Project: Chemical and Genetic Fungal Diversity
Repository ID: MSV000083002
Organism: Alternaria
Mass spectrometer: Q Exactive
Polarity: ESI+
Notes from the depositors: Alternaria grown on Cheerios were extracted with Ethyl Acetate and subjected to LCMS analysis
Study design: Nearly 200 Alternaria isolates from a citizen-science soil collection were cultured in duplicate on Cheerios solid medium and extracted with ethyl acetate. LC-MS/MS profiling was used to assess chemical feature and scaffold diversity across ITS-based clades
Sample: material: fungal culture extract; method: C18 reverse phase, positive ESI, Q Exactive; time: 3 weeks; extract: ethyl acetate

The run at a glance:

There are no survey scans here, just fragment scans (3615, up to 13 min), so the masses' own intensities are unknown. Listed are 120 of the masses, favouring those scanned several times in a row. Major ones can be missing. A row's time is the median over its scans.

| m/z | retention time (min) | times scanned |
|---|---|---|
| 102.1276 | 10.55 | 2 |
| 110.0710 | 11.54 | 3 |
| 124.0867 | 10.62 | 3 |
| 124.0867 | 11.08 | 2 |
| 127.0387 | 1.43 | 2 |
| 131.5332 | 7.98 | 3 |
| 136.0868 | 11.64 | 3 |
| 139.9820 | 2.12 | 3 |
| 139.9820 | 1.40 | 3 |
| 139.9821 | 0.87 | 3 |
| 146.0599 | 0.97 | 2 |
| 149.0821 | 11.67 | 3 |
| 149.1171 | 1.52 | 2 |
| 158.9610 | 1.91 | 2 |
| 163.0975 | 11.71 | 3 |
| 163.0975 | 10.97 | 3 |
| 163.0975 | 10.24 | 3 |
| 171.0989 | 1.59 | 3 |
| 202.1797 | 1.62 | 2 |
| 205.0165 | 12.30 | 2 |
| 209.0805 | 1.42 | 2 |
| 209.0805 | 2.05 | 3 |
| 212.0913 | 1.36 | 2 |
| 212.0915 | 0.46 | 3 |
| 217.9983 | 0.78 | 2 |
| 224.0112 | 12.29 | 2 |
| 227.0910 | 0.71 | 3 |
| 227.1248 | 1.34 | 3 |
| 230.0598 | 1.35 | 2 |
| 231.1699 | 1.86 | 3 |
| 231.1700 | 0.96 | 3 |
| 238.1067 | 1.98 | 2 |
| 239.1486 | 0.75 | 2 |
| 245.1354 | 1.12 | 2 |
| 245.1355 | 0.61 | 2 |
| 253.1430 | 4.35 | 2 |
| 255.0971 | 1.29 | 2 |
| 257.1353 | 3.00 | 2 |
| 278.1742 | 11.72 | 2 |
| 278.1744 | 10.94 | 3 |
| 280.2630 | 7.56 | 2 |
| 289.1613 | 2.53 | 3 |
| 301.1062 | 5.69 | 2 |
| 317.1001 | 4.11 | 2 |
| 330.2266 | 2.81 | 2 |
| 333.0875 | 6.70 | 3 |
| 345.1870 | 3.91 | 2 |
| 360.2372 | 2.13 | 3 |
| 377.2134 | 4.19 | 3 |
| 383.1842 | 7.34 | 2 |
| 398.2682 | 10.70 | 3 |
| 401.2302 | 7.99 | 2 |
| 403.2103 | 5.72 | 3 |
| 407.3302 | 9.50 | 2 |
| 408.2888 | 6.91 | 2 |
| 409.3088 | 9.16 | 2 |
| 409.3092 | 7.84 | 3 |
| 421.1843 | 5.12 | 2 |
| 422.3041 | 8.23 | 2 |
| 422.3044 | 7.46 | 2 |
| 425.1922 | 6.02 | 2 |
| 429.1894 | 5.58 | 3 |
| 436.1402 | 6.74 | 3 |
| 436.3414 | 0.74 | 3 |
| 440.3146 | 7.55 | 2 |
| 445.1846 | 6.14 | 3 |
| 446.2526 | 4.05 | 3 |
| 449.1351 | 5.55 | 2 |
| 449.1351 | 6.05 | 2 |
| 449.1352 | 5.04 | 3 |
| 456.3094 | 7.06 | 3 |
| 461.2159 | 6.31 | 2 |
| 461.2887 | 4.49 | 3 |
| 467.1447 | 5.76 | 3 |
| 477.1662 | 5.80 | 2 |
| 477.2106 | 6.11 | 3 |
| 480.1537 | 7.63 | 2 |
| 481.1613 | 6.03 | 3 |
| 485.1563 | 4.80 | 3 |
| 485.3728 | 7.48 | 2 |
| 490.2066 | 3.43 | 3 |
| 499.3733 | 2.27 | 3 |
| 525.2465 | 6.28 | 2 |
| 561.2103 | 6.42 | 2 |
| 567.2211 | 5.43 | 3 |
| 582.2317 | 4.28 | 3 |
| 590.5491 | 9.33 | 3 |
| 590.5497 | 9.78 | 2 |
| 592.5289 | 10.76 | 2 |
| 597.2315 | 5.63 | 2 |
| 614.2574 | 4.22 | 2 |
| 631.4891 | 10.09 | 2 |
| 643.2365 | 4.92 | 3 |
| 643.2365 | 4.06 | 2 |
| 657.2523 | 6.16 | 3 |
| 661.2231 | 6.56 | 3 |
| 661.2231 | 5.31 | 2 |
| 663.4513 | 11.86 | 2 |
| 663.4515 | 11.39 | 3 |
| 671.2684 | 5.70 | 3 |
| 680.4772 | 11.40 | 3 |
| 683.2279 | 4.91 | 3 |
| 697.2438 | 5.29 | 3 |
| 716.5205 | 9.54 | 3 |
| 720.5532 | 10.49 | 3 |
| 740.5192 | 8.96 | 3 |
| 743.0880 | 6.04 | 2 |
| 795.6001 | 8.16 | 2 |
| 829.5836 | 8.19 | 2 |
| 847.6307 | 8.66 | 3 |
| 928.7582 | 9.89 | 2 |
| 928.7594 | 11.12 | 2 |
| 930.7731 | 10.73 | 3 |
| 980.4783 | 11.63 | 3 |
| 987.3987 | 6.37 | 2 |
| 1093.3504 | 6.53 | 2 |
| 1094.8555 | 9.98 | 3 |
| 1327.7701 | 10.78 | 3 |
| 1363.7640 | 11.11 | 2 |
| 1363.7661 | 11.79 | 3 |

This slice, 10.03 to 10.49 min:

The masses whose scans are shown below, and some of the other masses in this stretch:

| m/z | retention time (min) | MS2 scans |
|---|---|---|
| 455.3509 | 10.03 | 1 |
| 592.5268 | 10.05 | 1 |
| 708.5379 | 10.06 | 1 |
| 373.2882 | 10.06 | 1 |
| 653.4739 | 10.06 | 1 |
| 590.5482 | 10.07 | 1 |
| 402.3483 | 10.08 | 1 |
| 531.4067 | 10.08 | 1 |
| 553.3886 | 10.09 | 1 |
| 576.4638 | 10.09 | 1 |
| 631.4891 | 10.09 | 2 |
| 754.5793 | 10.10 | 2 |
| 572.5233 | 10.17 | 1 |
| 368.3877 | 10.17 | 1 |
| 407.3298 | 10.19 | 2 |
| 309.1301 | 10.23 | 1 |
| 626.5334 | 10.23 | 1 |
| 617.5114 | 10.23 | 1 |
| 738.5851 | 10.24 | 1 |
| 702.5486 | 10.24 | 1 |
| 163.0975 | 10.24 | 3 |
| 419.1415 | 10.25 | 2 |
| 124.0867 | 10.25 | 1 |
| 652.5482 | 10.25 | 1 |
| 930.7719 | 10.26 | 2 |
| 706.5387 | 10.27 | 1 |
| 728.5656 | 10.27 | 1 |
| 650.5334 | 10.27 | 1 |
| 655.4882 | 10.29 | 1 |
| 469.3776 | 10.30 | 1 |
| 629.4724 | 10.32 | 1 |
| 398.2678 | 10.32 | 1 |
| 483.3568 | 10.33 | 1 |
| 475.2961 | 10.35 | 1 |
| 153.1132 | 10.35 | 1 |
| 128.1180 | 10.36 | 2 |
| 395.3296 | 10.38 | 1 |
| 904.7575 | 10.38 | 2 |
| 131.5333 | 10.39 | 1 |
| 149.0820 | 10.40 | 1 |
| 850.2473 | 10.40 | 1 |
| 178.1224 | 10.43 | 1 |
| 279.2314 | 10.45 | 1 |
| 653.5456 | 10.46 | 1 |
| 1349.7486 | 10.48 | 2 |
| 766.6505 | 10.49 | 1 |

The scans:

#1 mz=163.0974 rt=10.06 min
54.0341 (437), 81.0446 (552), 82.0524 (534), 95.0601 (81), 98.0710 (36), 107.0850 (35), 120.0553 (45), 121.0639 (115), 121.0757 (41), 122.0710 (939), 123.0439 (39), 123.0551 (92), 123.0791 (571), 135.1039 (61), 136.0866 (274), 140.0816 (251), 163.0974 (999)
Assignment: Composition C8H11N4+; not identified further. (p = 1.00).
Peak formulas, by exact mass:
163.0974 = precursor
136.0866 = C7H10N3+ loss of HCN
123.0791 = C6H9N3+•
122.0710 = C6H8N3+ loss of C2H3N
121.0757 = C7H9N2+ loss of CH2N2
121.0639 = C6H7N3+•
120.0553 = C6H6N3+ loss of C2H5N
95.0601 = C5H7N2+ loss of C3H4N2
81.0446 = C4H5N2+ loss of C4H6N2
54.0341 = C3H4N+

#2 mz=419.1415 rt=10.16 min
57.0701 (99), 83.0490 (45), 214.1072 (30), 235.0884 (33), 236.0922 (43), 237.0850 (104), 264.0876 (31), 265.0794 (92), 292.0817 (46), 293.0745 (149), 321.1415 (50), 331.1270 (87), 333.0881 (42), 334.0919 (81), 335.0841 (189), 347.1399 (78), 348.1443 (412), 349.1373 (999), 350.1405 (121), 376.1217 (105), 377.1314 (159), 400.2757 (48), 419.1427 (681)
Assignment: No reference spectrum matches. Tentative formulas, best first: C18H24N2NaO8+ 0.24. Mass differences fit C2H2O to 377.1314. Small ions: 57.0701 C4H9+.

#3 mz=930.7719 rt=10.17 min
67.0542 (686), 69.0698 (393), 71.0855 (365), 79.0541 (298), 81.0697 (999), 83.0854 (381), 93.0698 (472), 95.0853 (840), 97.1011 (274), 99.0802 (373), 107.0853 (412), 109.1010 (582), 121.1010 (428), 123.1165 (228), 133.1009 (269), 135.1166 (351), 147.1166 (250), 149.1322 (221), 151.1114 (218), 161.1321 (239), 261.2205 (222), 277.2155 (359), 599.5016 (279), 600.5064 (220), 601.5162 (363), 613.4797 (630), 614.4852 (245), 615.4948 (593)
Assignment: Ion C57H104NO8+, likely [M+NH4]+ of C57H100O8; structure open. (p = 0.87).
Peak formulas, by exact mass:
615.4948 = C39H67O5+
613.4797 = C39H65O5+
601.5162 = C39H69O4+
599.5016 = C39H67O4+
277.2155 = C18H29O2+
261.2205 = C18H29O+
161.1321 = C12H17+
151.1114 = C10H15O+
149.1322 = C11H17+
147.1166 = C11H15+
135.1166 = C10H15+
133.1009 = C10H13+
123.1165 = C9H15+
121.1010 = C9H13+
109.1010 = C8H13+
107.0853 = C8H11+
99.0802 = C6H11O+
97.1011 = C7H13+
95.0853 = C7H11+
93.0698 = C7H9+
83.0854 = C6H11+
81.0697 = C6H9+
79.0541 = C6H7+
71.0855 = C5H11+
69.0698 = C5H9+
67.0542 = C5H7+

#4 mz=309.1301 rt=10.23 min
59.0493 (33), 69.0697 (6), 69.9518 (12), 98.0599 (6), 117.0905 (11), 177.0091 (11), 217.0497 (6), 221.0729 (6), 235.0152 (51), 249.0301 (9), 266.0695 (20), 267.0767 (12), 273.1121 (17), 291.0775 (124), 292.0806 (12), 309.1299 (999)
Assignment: Tentative composition C14H22NaO6+. This scan alone may not settle the call.

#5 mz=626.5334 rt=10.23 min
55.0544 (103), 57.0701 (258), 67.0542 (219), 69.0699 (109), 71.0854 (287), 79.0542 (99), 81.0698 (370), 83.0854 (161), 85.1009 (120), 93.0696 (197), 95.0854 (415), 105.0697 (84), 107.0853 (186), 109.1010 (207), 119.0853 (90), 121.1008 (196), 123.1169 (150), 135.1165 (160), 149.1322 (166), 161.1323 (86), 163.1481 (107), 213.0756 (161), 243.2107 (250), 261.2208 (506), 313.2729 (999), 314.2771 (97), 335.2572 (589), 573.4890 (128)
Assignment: Tentative composition C37H72NO6+.
Peak formulas, by exact mass:
573.4890 = C37H65O4+ loss of 2 H2O + NH3
335.2572 = C21H35O3+
313.2729 = C19H37O3+
261.2208 = C18H29O+
243.2107 = C18H27+
213.0756 = C10H13O5+
163.1481 = C12H19+
161.1323 = C12H17+
149.1322 = C11H17+
135.1165 = C10H15+
123.1169 = C9H15+
121.1008 = C9H13+
119.0853 = C9H11+
109.1010 = C8H13+
107.0853 = C8H11+
105.0697 = C8H9+
95.0854 = C7H11+
93.0696 = C7H9+
85.1009 = C6H13+
83.0854 = C6H11+
81.0698 = C6H9+
79.0542 = C6H7+
71.0854 = C5H11+
69.0699 = C5H9+
67.0542 = C5H7+
57.0701 = C4H9+
55.0544 = C4H7+

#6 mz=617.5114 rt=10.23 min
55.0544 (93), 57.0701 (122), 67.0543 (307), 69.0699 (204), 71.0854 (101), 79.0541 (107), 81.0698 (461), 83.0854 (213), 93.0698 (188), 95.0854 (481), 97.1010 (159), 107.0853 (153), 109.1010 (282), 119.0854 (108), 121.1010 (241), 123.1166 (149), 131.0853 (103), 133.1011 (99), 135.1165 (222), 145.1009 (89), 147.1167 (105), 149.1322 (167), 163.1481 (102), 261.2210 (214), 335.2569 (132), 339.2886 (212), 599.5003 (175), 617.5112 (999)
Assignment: Tentative composition C39H69O5+. (p = 0.70).
Peak formulas, by exact mass:
617.5112 = precursor
599.5003 = C39H67O4+ loss of H2O
339.2886 = C21H39O3+
335.2569 = C21H35O3+
261.2210 = C18H29O+
163.1481 = C12H19+
149.1322 = C11H17+
147.1167 = C11H15+
145.1009 = C11H13+
135.1165 = C10H15+
133.1011 = C10H13+
131.0853 = C10H11+
123.1166 = C9H15+
121.1010 = C9H13+
119.0854 = C9H11+
109.1010 = C8H13+
107.0853 = C8H11+
97.1010 = C7H13+
95.0854 = C7H11+
93.0698 = C7H9+
83.0854 = C6H11+
81.0698 = C6H9+
79.0541 = C6H7+
71.0854 = C5H11+
69.0699 = C5H9+
67.0543 = C5H7+
57.0701 = C4H9+
55.0544 = C4H7+

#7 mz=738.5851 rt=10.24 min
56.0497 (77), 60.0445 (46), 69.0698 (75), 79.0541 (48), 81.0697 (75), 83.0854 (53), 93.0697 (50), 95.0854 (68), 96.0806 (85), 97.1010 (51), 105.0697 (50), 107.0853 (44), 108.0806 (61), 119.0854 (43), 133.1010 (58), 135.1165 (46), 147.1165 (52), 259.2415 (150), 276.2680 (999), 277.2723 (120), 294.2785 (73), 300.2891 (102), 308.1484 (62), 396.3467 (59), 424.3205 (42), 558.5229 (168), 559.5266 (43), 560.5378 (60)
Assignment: Ion C43H80NO8+, likely [M+H]+ of C43H79NO8; structure open. (p = 0.93). Class: Sphingolipids.
Peak formulas, by exact mass:
560.5378 = C37H70NO2+
558.5229 = C37H68NO2+
396.3467 = C24H46NO3+
308.1484 = C16H22NO5+
300.2891 = C18H38NO2+
294.2785 = C19H36NO+
276.2680 = C19H34N+
259.2415 = C19H31+
147.1165 = C11H15+
135.1165 = C10H15+
133.1010 = C10H13+
119.0854 = C9H11+
108.0806 = C7H10N+
107.0853 = C8H11+
105.0697 = C8H9+
97.1010 = C7H13+
96.0806 = C6H10N+
95.0854 = C7H11+
93.0697 = C7H9+
83.0854 = C6H11+
81.0697 = C6H9+
79.0541 = C6H7+
69.0698 = C5H9+
60.0445 = C2H6NO+
56.0497 = C3H6N+

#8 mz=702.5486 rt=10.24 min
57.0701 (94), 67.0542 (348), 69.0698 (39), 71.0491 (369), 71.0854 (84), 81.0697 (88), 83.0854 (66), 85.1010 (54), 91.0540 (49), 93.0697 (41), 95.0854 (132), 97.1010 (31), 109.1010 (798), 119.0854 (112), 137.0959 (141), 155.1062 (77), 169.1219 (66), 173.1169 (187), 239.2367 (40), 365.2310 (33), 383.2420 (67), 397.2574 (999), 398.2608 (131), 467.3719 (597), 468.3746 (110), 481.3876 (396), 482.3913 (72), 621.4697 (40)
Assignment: Ion C39H76NO9+, likely [M+NH4]+ of C39H72O9; structure open. (p = 0.93).
Peak formulas, by exact mass:
621.4697 = C37H65O7+
481.3876 = C29H53O5+
467.3719 = C28H51O5+
383.2420 = C21H35O6+
239.2367 = C16H31O+
173.1169 = C9H17O3+
169.1219 = C10H17O2+
155.1062 = C9H15O2+
137.0959 = C9H13O+
119.0854 = C9H11+
109.1010 = C8H13+
95.0854 = C7H11+
93.0697 = C7H9+
91.0540 = C7H7+
85.1010 = C6H13+
83.0854 = C6H11+
81.0697 = C6H9+
71.0854 = C5H11+
71.0491 = C4H7O+
67.0542 = C5H7+
57.0701 = C4H9+

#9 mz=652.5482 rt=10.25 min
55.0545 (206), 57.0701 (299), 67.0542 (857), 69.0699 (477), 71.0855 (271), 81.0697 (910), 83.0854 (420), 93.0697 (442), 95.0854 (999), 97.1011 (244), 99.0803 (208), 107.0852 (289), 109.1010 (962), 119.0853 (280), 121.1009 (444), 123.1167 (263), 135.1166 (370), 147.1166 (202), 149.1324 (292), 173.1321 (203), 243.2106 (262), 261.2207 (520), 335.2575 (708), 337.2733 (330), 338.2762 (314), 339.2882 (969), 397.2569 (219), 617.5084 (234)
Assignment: Tentative composition C39H74NO6+.
Peak formulas, by exact mass:
397.2569 = C22H37O6+
339.2882 = C21H39O3+
337.2733 = C21H37O3+
335.2575 = C21H35O3+
261.2207 = C18H29O+
243.2106 = C18H27+
173.1321 = C13H17+
149.1324 = C11H17+
147.1166 = C11H15+
135.1166 = C10H15+
123.1167 = C9H15+
121.1009 = C9H13+
119.0853 = C9H11+
109.1010 = C8H13+
107.0852 = C8H11+
99.0803 = C6H11O+
97.1011 = C7H13+
95.0854 = C7H11+
93.0697 = C7H9+
83.0854 = C6H11+
81.0697 = C6H9+
71.0855 = C5H11+
69.0699 = C5H9+
67.0542 = C5H7+
57.0701 = C4H9+
55.0545 = C4H7+

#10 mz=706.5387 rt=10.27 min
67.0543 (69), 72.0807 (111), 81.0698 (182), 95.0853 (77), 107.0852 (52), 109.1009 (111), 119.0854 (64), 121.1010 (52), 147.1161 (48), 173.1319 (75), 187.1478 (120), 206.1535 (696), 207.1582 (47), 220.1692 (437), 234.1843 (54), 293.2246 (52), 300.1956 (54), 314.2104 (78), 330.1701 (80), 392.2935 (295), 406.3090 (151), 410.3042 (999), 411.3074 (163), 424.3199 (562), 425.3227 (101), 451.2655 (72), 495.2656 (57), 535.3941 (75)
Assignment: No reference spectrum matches. Formula: undetermined. Small ions: 173.1319 C13H17+, 121.1010 C9H13+, 119.0854 C9H11+, 109.1009 C8H13+, 107.0852 C8H11+, 95.0853 C7H11+, 81.0698 C6H9+, 72.0807 C4H10N+, 67.0543 C5H7+.

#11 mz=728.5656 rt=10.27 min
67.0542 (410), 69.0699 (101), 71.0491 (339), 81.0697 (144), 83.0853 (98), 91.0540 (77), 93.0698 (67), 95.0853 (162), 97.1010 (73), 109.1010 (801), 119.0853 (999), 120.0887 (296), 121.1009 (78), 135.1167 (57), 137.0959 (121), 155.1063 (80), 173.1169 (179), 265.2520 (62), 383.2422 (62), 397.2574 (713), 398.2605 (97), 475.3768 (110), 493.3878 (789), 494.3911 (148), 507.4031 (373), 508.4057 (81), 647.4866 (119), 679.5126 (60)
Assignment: Ion C41H78NO9+, likely [M+NH4]+ of C41H74O9; structure open. (p = 0.98).
Peak formulas, by exact mass:
679.5126 = C40H71O8+
647.4866 = C39H67O7+
507.4031 = C31H55O5+
493.3878 = C30H53O5+
397.2574 = C22H37O6+
383.2422 = C21H35O6+
265.2520 = C18H33O+
173.1169 = C9H17O3+
155.1063 = C9H15O2+
137.0959 = C9H13O+
135.1167 = C10H15+
121.1009 = C9H13+
119.0853 = C9H11+
109.1010 = C8H13+
97.1010 = C7H13+
95.0853 = C7H11+
93.0698 = C7H9+
91.0540 = C7H7+
83.0853 = C6H11+
81.0697 = C6H9+
71.0491 = C4H7O+
69.0699 = C5H9+
67.0542 = C5H7+

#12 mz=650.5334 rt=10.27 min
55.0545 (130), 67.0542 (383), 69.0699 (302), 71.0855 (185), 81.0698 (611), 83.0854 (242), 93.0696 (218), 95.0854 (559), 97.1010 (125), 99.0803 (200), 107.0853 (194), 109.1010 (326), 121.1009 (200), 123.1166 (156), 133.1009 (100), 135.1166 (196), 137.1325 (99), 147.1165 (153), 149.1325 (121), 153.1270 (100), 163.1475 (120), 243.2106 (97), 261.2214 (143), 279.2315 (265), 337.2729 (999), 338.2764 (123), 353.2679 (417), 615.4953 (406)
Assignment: Ion C39H72NO6+, likely [M+NH4]+ of C39H68O6; structure open. (p = 0.99). Class: Glycerolipids.
Peak formulas, by exact mass:
615.4953 = C39H67O5+ loss of H2O + NH3
353.2679 = C21H37O4+
337.2729 = C21H37O3+
279.2315 = C18H31O2+
261.2214 = C18H29O+
243.2106 = C18H27+
163.1475 = C12H19+
153.1270 = C10H17O+
149.1325 = C11H17+
147.1165 = C11H15+
137.1325 = C10H17+
135.1166 = C10H15+
133.1009 = C10H13+
123.1166 = C9H15+
121.1009 = C9H13+
109.1010 = C8H13+
107.0853 = C8H11+
99.0803 = C6H11O+
97.1010 = C7H13+
95.0854 = C7H11+
93.0696 = C7H9+
83.0854 = C6H11+
81.0698 = C6H9+
71.0855 = C5H11+
69.0699 = C5H9+
67.0542 = C5H7+
55.0545 = C4H7+

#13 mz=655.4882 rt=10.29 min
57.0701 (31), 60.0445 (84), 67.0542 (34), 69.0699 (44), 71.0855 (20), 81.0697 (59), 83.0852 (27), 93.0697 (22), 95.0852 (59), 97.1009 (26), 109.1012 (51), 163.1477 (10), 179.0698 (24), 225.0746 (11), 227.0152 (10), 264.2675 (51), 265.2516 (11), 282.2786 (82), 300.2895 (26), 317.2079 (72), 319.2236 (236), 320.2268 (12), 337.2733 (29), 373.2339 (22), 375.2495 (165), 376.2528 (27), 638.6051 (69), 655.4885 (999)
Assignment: Appears at about the same time as scan 12, and together they fit one molecule, C39H68O6, as [M+NH4]+ there and [M+Na]+ here. The ion is then C39H68NaO6+.
Peak formulas, by exact mass:
655.4885 = precursor
375.2495 = C21H36NaO4+
373.2339 = C21H34NaO4+
337.2733 = C21H37O3+
319.2236 = C18H32NaO3+
317.2079 = C18H30NaO3+
265.2516 = C18H33O+
225.0746 = C11H13O5+
179.0698 = C10H11O3+
163.1477 = C12H19+
109.1012 = C8H13+
97.1009 = C7H13+
95.0852 = C7H11+
93.0697 = C7H9+
83.0852 = C6H11+
81.0697 = C6H9+
71.0855 = C5H11+
69.0699 = C5H9+
67.0542 = C5H7+
57.0701 = C4H9+

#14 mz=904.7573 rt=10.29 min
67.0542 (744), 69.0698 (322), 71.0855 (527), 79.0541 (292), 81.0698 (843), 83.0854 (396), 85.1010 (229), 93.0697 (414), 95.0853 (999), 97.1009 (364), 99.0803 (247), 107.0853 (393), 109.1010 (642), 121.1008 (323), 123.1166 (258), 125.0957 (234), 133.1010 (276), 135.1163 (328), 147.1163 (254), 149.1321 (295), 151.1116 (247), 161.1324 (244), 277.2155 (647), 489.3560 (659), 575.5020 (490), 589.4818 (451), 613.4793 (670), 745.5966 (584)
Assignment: Tentative composition C55H102NO8+.
Peak formulas, by exact mass:
745.5966 = C46H81O7+
589.4818 = C37H65O5+
575.5020 = C37H67O4+
489.3560 = C30H49O5+
277.2155 = C18H29O2+
161.1324 = C12H17+
151.1116 = C10H15O+
149.1321 = C11H17+
147.1163 = C11H15+
135.1163 = C10H15+
133.1010 = C10H13+
125.0957 = C8H13O+
123.1166 = C9H15+
121.1008 = C9H13+
109.1010 = C8H13+
107.0853 = C8H11+
99.0803 = C6H11O+
97.1009 = C7H13+
95.0853 = C7H11+
93.0697 = C7H9+
85.1010 = C6H13+
83.0854 = C6H11+
81.0698 = C6H9+
79.0541 = C6H7+
71.0855 = C5H11+
69.0698 = C5H9+
67.0542 = C5H7+

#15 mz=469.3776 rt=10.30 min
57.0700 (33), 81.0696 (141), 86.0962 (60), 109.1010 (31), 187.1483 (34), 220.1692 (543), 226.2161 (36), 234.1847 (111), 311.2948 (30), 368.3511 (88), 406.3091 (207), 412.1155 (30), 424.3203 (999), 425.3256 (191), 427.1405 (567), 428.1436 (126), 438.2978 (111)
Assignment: Ion C30H49N2O2+, likely [M+H]+ of C30H48N2O2; structure open. (p = 0.72).
Peak formulas, by exact mass:
424.3203 = C28H42NO2+ loss of C2H7N
406.3091 = C28H40NO+
234.1847 = C15H24NO+
220.1692 = C14H22NO+
86.0962 = C5H12N+
81.0696 = C6H9+

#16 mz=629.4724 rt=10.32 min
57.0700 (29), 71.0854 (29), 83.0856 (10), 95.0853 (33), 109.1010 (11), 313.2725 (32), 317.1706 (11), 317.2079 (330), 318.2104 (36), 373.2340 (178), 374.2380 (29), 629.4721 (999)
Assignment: Tentative composition C37H66NaO6+.
Peak formulas, by exact mass:
629.4721 = precursor
373.2340 = C21H34NaO4+
317.2079 = C18H30NaO3+
313.2725 = C19H37O3+
95.0853 = C7H11+
71.0854 = C5H11+
57.0700 = C4H9+

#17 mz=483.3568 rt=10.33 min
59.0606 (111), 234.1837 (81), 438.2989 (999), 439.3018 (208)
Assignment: Tentative composition C30H47N2O3+. (p = 0.79).
Peak formulas, by exact mass:
438.2989 = C28H40NO3+ loss of C2H7N
59.0606 = C2H7N2+
Candidates for C30H43NO3 [M+NH4]+, with the chance of each:
C=C1CCCC2(C)CC3OC(=O)C(CNC(Cc4ccccc4)C4CCOC(C)(C)C4)C3CC12 0.10
none of these 0.90

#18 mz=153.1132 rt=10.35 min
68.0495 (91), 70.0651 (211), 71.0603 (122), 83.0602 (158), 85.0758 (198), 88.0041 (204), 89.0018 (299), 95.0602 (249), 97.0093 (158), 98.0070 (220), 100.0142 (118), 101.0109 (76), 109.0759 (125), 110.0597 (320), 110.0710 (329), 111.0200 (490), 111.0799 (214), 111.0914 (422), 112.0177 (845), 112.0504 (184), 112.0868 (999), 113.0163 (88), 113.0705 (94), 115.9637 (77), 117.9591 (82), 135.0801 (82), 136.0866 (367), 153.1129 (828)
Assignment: Composition C7H13N4+; not identified further. (p = 0.97).
Peak formulas, by exact mass:
153.1129 = precursor
136.0866 = C7H10N3+ loss of NH3
112.0868 = C5H10N3+ loss of C2H3N
111.0914 = C6H11N2+ loss of CH2N2
110.0710 = C5H8N3+ loss of C2H5N
109.0759 = C6H9N2+ loss of CH4N2
95.0602 = C5H7N2+ loss of C2H6N2
85.0758 = C4H9N2+ loss of C3H4N2
83.0602 = C4H7N2+ loss of C3H6N2
71.0603 = C3H7N2+ loss of C4H6N2
70.0651 = C4H8N+ loss of C3H5N3
68.0495 = C4H6N+ loss of C3H7N3

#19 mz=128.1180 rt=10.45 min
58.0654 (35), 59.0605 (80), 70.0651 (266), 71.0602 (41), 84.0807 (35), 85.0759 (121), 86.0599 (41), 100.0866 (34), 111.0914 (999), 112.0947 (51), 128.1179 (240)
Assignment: Composition C6H14N3+; not identified further. (p = 1.00).
Peak formulas, by exact mass:
128.1179 = precursor
111.0914 = C6H11N2+ loss of NH3
85.0759 = C4H9N2+ loss of C2H5N
71.0602 = C3H7N2+ loss of C3H7N
70.0651 = C4H8N+ loss of C2H6N2
59.0605 = C2H7N2+ loss of C4H7N
Candidates for C6H13N3 [M+H]+, with the chance of each:
2-(2-methyl-4,5-dihydroimidazol-1-yl)ethanamine, CC1=NCCN1CCN 0.10
none of these 0.90

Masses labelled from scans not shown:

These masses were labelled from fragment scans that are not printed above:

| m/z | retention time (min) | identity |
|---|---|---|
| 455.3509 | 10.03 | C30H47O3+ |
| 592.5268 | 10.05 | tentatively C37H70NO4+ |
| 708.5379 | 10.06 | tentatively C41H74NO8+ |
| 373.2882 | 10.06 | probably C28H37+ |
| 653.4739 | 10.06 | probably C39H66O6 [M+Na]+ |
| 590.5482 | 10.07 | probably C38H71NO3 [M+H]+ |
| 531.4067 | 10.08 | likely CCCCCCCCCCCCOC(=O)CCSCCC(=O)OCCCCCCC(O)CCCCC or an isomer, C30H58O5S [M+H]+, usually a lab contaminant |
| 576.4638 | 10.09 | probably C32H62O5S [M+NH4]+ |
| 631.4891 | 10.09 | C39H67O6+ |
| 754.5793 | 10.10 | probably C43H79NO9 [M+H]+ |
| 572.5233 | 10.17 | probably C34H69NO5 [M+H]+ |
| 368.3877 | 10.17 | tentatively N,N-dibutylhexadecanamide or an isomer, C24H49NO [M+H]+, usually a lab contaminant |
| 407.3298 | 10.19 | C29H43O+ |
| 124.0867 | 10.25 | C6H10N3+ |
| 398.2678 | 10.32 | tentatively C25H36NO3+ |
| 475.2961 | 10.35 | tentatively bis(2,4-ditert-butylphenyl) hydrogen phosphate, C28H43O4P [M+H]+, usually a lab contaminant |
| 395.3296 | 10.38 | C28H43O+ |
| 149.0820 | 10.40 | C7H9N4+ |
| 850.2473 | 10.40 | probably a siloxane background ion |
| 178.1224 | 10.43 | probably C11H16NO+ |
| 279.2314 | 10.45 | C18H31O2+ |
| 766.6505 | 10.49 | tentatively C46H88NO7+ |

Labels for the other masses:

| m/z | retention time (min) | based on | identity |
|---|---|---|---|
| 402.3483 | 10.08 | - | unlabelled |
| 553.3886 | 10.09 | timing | probably [M+Na]+ of the molecule that gives 531.4067 (likely CCCCCCCCCCCCOC(=O)CCSCCC(=O)OCCCCCCC(O)CCCCC or an isomer), usually a lab contaminant |
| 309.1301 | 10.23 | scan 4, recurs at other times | tentatively C14H22NaO6+ (perhaps background, or a peak's tail) |
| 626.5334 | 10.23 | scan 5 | tentatively C37H72NO6+ |
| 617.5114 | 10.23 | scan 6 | tentatively C39H69O5+ |
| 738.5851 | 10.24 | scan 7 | probably C43H79NO8 [M+H]+ |
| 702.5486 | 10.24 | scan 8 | probably C39H72O9 [M+NH4]+ |
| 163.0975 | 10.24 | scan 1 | C8H11N4+ |
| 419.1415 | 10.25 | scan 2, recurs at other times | unlabelled (perhaps background, or a peak's tail) |
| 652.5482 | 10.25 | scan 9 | tentatively C39H74NO6+ |
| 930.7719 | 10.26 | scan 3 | probably C57H100O8 [M+NH4]+ |
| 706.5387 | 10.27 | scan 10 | unlabelled |
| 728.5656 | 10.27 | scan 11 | probably C41H74O9 [M+NH4]+ |
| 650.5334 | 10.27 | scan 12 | probably C39H68O6 [M+NH4]+ |
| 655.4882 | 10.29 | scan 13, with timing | probably [M+Na]+ of the molecule that gives 650.5334 (C39H68O6) |
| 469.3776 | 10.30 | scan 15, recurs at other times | probably C30H48N2O2 [M+H]+ (perhaps background, or a peak's tail) |
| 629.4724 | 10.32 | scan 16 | tentatively C37H66NaO6+ |
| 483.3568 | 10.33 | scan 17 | tentatively C30H47N2O3+ |
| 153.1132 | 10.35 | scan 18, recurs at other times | C7H13N4+ (perhaps background, or a peak's tail) |
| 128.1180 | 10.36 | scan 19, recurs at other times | C6H14N3+ (perhaps background, or a peak's tail) |
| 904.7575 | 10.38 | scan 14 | tentatively C55H102NO8+ |
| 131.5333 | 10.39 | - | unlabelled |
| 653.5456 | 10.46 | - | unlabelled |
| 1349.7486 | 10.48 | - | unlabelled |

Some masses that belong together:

- At 10.08 min, 2 masses probably come from one molecule, likely CCCCCCCCCCCCOC(=O)CCSCCC(=O)OCCCCCCC(O)CCCCC or an isomer (C30H58O5S), usually a lab contaminant: 531.4067 [M+H]+ and 553.3886 [M+Na]+.
- At 10.27 min, 2 masses probably come from one molecule, C39H68O6: 650.5334 [M+NH4]+ and 655.4882 [M+Na]+.